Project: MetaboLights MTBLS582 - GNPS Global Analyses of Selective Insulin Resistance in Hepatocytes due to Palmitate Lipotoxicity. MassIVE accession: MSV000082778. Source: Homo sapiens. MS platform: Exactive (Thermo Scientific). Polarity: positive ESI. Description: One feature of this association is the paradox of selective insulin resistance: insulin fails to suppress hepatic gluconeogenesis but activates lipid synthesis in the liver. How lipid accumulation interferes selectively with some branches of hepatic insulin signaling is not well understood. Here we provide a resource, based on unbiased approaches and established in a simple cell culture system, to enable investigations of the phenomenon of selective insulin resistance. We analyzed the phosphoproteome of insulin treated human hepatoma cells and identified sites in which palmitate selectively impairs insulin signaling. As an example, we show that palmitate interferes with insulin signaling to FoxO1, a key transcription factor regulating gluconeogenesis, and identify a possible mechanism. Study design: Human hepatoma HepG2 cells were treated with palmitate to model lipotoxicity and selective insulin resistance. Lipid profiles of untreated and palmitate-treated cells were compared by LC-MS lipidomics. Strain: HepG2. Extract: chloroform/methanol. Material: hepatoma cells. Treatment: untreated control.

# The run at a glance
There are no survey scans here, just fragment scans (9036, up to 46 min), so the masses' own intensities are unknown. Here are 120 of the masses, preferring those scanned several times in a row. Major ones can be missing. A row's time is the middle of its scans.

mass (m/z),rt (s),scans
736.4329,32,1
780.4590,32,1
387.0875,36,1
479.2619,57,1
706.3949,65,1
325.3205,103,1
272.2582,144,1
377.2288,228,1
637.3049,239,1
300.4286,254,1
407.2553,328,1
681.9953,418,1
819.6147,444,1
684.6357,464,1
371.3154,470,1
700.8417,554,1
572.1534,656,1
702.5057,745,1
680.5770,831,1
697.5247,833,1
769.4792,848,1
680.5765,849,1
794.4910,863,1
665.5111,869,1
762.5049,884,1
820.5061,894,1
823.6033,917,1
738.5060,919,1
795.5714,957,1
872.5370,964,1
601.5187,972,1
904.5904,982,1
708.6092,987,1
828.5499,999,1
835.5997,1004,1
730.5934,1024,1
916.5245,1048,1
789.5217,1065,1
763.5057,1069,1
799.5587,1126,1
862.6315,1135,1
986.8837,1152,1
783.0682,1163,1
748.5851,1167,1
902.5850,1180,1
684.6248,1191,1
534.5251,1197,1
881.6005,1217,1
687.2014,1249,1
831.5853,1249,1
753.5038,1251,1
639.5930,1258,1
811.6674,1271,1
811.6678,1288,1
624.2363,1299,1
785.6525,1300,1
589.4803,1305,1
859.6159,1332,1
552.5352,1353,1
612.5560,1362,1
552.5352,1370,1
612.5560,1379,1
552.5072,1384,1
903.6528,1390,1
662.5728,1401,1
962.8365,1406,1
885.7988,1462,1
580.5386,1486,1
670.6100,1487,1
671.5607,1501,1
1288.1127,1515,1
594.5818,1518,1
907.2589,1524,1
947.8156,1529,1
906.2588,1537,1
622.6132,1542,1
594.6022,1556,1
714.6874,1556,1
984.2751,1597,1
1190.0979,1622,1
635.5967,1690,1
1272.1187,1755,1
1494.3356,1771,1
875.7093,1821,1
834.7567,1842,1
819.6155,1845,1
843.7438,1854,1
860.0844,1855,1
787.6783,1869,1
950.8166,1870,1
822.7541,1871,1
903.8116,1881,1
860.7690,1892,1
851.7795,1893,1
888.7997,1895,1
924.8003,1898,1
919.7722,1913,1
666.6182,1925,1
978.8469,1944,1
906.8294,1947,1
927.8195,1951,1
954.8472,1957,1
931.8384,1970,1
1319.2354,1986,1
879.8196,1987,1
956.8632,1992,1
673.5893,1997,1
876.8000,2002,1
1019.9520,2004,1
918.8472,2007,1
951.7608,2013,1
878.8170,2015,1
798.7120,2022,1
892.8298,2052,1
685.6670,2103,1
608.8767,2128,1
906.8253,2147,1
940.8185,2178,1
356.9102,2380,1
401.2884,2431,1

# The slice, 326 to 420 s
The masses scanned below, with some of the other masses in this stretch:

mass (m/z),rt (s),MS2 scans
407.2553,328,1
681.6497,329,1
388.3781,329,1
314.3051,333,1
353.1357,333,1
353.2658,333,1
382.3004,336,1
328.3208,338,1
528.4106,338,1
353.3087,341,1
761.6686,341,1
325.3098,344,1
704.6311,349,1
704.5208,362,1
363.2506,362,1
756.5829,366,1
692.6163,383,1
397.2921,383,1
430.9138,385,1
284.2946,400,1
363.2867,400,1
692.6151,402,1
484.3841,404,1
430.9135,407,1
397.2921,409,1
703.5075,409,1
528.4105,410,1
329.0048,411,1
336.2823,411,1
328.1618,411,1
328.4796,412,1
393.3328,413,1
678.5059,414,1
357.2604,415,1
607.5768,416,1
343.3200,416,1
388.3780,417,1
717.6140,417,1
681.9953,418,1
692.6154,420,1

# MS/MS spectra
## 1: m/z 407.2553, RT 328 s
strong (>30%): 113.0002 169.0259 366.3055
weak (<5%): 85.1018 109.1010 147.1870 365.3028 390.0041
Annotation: C20H40O6P+; most likely C20H39O6P as [M+H]+. No structure assigned. Estimated probability 0.78.
Assigned peaks: 169.0259 = C4H10O5P+ | 113.0002 = CH6O4P+
Possible structures (probability): CCCCCCCCCCCCCCCC(=O)OCC1COP(=O)(OC)O1 as [M+H]+ (in silico) (16%) | CCCCCCCCCCCCCCCC(=O)OCC(O)COP(=O)(O)OC as [M+H-H2O]+ (9%) | not listed (75%)

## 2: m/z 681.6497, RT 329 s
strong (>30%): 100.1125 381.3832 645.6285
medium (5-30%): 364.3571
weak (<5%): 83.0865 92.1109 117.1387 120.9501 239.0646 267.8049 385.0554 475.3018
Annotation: The ion is C42H85N2O4+.

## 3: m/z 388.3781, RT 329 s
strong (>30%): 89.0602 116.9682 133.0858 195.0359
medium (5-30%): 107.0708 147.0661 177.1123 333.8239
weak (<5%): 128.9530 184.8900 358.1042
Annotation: By mass alone: 147.0661 C6H11O4+, 107.0708 C4H11O3+, 89.0602 C4H9O2+. Possible markers: 89.0602 (polyethylene glycol unit).

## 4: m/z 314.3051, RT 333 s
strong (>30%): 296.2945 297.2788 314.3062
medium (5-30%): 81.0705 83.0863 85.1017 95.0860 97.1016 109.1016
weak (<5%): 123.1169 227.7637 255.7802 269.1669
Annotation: The ion is C19H40NO2+.

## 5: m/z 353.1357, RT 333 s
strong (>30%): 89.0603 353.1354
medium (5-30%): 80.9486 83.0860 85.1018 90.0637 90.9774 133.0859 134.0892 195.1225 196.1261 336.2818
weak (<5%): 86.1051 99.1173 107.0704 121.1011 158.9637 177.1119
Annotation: By mass alone: 133.0859 C6H13O3+, 107.0704 C4H11O3+, 89.0603 C4H9O2+, 85.1018 C6H13+, 83.0860 C6H11+. Possible markers: 133.0859 (polyethylene glycol unit), 89.0603 (polyethylene glycol unit).

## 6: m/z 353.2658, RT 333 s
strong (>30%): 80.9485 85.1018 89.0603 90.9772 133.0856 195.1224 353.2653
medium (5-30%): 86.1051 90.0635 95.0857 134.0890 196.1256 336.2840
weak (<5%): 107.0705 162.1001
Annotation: By mass alone: 95.0857 C7H11+, 89.0603 C4H9O2+, 85.1018 C6H13+. Possible markers: 89.0603 (polyethylene glycol unit).

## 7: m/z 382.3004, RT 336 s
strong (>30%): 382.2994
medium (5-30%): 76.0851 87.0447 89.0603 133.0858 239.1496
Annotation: By mass alone: 89.0603 C4H9O2+, 87.0447 C4H7O2+. Possible markers: 89.0603 (polyethylene glycol unit).

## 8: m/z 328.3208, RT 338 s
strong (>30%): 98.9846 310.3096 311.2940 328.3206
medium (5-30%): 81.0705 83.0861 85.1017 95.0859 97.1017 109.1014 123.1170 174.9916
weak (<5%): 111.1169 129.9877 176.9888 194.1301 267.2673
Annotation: The ion is C20H42NO2+.

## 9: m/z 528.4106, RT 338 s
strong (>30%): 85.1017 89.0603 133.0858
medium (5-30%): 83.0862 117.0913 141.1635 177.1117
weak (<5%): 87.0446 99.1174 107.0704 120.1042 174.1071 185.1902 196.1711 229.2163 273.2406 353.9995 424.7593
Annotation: Tentatively CCCCCCCCCCOCCOCCOCCOCCOCCOCCOCCOCCO or a related isomer (C26H54O9, [M+NH4]+). Estimated probability 0.52. Likely class: Organooxygen compounds.
Assigned peaks: 141.1635 = C10H21+ | 133.0858 = C6H13O3+ | 117.0913 = C6H13O2+ | 89.0603 = C4H9O2+ | 85.1017 = C6H13+ | 83.0862 = C6H11+
Possible structures for C26H54O9 [M+NH4]+ (probability): CCCCCCCCCCOCCOCCOCCOCCOCCOCCOCCOCCO (47%) | CC(C)CCCCCCCOCCOCCOCCOCCOCCOCCOCCOCCO (8%) | CCCCCC(CCC)COCCOCCOCCOCCOCCOCCOCCOCCO (4%) | not listed (41%)

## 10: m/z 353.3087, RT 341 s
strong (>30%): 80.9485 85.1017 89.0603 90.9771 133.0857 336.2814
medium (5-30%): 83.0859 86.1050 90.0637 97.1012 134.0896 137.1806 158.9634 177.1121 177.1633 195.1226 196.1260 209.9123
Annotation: By mass alone: 97.1012 C7H13+, 89.0603 C4H9O2+, 85.1017 C6H13+, 83.0859 C6H11+. Possible markers: 89.0603 (polyethylene glycol unit).

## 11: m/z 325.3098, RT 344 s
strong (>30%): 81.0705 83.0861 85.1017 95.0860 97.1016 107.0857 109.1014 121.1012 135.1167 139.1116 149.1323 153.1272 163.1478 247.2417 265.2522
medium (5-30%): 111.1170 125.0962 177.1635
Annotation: The ion is C21H41O2+. Estimated probability 1.00. Likely class: Fatty Acyls.
Assigned peaks: 177.1635 = C13H21+ | 163.1478 = C12H19+ | 153.1272 = C10H17O+ | 149.1323 = C11H17+ | 139.1116 = C9H15O+ | 135.1167 = C10H15+ | 125.0962 = C8H13O+ | 121.1012 = C9H13+ | 111.1170 = C8H15+ | 109.1014 = C8H13+ | 107.0857 = C8H11+ | 97.1016 = C7H13+ | 95.0860 = C7H11+ | 85.1017 = C6H13+ | 83.0861 = C6H11+ | 81.0705 = C6H9+

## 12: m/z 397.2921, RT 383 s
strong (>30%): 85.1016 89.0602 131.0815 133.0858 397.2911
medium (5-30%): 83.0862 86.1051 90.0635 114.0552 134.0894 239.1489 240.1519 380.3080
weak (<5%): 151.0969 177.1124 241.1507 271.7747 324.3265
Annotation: By mass alone: 131.0815 C5H11N2O2+, 114.0552 C5H8NO2+, 89.0602 C4H9O2+, 85.1016 C6H13+, 83.0862 C6H11+. Possible markers: 89.0602 (polyethylene glycol unit).

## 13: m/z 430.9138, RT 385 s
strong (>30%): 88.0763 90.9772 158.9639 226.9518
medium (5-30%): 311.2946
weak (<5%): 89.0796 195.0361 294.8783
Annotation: Reads as salt cluster ion. Estimated probability 0.84.

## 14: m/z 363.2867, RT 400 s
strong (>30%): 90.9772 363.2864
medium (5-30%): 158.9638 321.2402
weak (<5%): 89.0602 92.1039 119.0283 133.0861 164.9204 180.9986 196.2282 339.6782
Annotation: Precursor loses C3H6 to 321.2402. By mass alone: 89.0602 C4H9O2+.

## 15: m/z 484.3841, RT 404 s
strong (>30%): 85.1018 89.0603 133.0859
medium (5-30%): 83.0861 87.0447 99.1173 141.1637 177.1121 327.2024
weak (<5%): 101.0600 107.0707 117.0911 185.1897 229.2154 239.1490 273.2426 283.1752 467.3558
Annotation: Tentatively CCCCCCCCCCOCCOCCOCCOCCOCCOCCOCCO or a related isomer (C24H50O8, [M+NH4]+). Estimated probability 0.54. Likely class: Organooxygen compounds.
Assigned peaks: 327.2024 = C14H31O8+ | 177.1121 = C8H17O4+ | 141.1637 = C10H21+ | 133.0859 = C6H13O3+ | 99.1173 = C7H15+ | 89.0603 = C4H9O2+ | 87.0447 = C4H7O2+ | 85.1018 = C6H13+ | 83.0861 = C6H11+

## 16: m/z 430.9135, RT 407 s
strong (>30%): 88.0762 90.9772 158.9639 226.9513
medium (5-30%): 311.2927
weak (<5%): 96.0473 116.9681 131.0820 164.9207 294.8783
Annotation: Reads as salt cluster ion. Estimated probability 0.84.

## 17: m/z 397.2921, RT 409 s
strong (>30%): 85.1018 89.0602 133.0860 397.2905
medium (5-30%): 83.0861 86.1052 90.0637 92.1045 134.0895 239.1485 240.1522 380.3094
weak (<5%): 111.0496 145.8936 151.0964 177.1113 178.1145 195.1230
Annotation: By mass alone: 133.0860 C6H13O3+, 89.0602 C4H9O2+, 85.1018 C6H13+, 83.0861 C6H11+. Possible markers: 133.0860 (polyethylene glycol unit), 89.0602 (polyethylene glycol unit).

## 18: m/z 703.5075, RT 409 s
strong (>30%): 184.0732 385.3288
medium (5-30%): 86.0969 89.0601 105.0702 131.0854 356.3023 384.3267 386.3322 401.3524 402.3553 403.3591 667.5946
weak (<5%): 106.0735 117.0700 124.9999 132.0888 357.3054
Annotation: By mass alone: 105.0702 C8H9+, 89.0601 C4H9O2+, 86.0969 C5H12N+.

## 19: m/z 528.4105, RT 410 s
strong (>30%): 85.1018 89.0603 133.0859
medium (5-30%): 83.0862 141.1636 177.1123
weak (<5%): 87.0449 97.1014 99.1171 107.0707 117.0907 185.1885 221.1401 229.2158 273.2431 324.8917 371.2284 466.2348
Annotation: Tentatively CCCCCCCCCCOCCOCCOCCOCCOCCOCCOCCOCCO or a related isomer (C26H54O9, [M+NH4]+). Estimated probability 0.52. Likely class: Organooxygen compounds.
Assigned peaks: 177.1123 = C8H17O4+ | 141.1636 = C10H21+ | 133.0859 = C6H13O3+ | 89.0603 = C4H9O2+ | 85.1018 = C6H13+ | 83.0862 = C6H11+
Possible structures for C26H54O9 [M+NH4]+ (probability): CCCCCCCCCCOCCOCCOCCOCCOCCOCCOCCOCCO (47%) | CC(C)CCCCCCCOCCOCCOCCOCCOCCOCCOCCOCCO (8%) | CCCCCC(CCC)COCCOCCOCCOCCOCCOCCOCCOCCO (4%) | not listed (41%)

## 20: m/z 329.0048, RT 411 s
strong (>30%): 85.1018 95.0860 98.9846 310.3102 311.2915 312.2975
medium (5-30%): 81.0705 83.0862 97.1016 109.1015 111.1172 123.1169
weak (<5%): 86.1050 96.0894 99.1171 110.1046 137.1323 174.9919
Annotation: By mass alone: 123.1169 C9H15+, 111.1172 C8H15+, 109.1015 C8H13+, 97.1016 C7H13+, 95.0860 C7H11+, 85.1018 C6H13+, 83.0862 C6H11+, 81.0705 C6H9+.

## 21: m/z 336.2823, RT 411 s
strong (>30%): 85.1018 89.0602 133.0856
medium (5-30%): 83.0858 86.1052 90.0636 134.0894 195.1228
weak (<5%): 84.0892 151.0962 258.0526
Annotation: C18H39O5+; most likely C18H38O5 as [M+H]+. No structure assigned. Estimated probability 0.91. Likely class: Organooxygen compounds. The selected precursor is its M+1 isotope peak.

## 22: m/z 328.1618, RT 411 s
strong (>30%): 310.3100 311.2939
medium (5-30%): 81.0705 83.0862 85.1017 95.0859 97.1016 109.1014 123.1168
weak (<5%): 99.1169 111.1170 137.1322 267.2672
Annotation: By mass alone: 123.1168 C9H15+, 109.1014 C8H13+, 97.1016 C7H13+, 95.0859 C7H11+, 85.1017 C6H13+, 83.0862 C6H11+, 81.0705 C6H9+.

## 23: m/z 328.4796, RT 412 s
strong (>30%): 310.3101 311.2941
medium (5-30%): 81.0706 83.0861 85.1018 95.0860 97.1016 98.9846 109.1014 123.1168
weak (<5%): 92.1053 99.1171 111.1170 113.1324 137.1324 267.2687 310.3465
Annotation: By mass alone: 123.1168 C9H15+, 109.1014 C8H13+, 97.1016 C7H13+, 95.0860 C7H11+, 85.1018 C6H13+, 83.0861 C6H11+, 81.0706 C6H9+.

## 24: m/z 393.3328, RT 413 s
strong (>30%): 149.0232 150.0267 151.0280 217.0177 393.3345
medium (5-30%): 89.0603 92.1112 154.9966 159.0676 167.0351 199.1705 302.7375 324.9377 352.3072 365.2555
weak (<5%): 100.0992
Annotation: By mass alone: 159.0676 C8H7N4+, 89.0603 C4H9O2+.

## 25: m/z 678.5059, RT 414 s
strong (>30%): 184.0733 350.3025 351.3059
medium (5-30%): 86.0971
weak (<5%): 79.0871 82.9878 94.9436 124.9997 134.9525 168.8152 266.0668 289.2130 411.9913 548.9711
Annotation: Level 3: PC 28:0 | C36H72NO8P | [M+H]+.
Assigned peaks: 351.3059 = C26H39+ | 184.0733 = C5H15NO4P+ | 86.0971 = C5H12N+

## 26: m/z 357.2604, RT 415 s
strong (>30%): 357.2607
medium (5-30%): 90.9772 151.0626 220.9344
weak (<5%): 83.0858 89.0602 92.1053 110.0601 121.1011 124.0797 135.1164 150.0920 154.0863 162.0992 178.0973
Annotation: The ion is C18H38NaO5+. This ion alone may not settle the call.

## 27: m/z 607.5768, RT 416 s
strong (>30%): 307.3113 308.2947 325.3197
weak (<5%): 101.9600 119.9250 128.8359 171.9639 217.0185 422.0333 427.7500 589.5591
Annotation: The ion is C38H75N2O3+. This ion alone may not settle the call.

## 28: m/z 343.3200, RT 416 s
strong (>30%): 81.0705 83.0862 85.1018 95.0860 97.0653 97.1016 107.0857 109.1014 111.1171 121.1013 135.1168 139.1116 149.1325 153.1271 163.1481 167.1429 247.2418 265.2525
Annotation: C21H43O3+; most likely C21H42O3 as [M+H]+. No structure assigned. Estimated probability 0.99. Likely class: Fatty Acyls.
Assigned peaks: 167.1429 = C11H19O+ | 163.1481 = C12H19+ | 153.1271 = C10H17O+ | 149.1325 = C11H17+ | 139.1116 = C9H15O+ | 135.1168 = C10H15+ | 121.1013 = C9H13+ | 111.1171 = C8H15+ | 109.1014 = C8H13+ | 107.0857 = C8H11+ | 97.1016 = C7H13+ | 97.0653 = C6H9O+ | 95.0860 = C7H11+ | 85.1018 = C6H13+ | 83.0862 = C6H11+ | 81.0705 = C6H9+

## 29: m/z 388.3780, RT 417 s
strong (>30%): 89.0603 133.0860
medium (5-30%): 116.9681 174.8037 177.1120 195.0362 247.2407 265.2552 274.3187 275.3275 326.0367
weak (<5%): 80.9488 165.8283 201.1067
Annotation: By mass alone: 133.0860 C6H13O3+, 89.0603 C4H9O2+. Possible markers: 133.0860 (polyethylene glycol unit), 89.0603 (polyethylene glycol unit).

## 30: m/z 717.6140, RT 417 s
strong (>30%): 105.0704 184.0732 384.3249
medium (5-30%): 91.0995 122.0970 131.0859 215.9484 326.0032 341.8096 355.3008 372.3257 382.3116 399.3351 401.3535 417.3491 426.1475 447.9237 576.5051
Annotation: By mass alone: 131.0859 C10H11+, 122.0970 C8H12N+, 105.0704 C8H9+.

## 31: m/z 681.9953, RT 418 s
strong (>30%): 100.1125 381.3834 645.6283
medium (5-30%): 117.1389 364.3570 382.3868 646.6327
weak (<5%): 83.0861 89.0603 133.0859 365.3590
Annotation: By mass alone: 117.1389 C6H17N2+, 100.1125 C6H14N+.

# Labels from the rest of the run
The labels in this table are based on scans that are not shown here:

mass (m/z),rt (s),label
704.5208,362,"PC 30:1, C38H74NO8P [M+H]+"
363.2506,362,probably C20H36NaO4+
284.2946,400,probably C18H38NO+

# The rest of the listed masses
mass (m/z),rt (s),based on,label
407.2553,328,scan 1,probably C20H39O6P [M+H]+
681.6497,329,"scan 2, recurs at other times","probably C42H85N2O4+ (perhaps background, or a peak's tail)"
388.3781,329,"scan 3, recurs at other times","not assigned (perhaps background, or a peak's tail)"
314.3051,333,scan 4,probably C19H40NO2+
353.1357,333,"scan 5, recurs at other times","not assigned (perhaps background, or a peak's tail)"
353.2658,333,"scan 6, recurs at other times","not assigned (perhaps background, or a peak's tail)"
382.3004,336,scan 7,not assigned
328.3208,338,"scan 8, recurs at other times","probably C20H42NO2+ (perhaps background, or a peak's tail)"
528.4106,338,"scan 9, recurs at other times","tentatively CCCCCCCCCCOCCOCCOCCOCCOCCOCCOCCOCCO or an isomer, C26H54O9 [M+NH4]+, usually a lab contaminant (perhaps background, or a peak's tail)"
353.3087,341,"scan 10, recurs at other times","not assigned (perhaps background, or a peak's tail)"
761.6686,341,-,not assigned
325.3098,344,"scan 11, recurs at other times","C21H41O2+ (perhaps background, or a peak's tail)"
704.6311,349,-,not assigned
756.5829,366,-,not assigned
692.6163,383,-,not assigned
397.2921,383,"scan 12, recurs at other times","not assigned (perhaps background, or a peak's tail)"
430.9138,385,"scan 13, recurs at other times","probably a salt cluster ion (perhaps background, or a peak's tail)"
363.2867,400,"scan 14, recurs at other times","not assigned (perhaps background, or a peak's tail)"
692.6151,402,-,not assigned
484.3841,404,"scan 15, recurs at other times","tentatively CCCCCCCCCCOCCOCCOCCOCCOCCOCCOCCO or an isomer, C24H50O8 [M+NH4]+, usually a lab contaminant (perhaps background, or a peak's tail)"
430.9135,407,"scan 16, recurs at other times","probably a salt cluster ion (perhaps background, or a peak's tail)"
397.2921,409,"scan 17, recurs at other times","not assigned (perhaps background, or a peak's tail)"
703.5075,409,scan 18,not assigned
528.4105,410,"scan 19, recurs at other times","tentatively CCCCCCCCCCOCCOCCOCCOCCOCCOCCOCCOCCO or an isomer, C26H54O9 [M+NH4]+, usually a lab contaminant (perhaps background, or a peak's tail)"
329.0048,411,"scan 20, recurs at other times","not assigned (perhaps background, or a peak's tail)"
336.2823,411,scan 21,perhaps an isotope peak of C18H39O5+
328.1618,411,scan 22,not assigned
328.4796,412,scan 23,not assigned
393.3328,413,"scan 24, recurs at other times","not assigned (perhaps background, or a peak's tail)"
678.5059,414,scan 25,"PC 28:0, C36H72NO8P [M+H]+"
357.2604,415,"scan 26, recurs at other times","probably C18H38NaO5+ (perhaps background, or a peak's tail)"
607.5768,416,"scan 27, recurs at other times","probably C38H75N2O3+ (perhaps background, or a peak's tail)"
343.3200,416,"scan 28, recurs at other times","probably C21H42O3 [M+H]+ (perhaps background, or a peak's tail)"
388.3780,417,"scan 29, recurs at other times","not assigned (perhaps background, or a peak's tail)"
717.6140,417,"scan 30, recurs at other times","not assigned (perhaps background, or a peak's tail)"
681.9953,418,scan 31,not assigned
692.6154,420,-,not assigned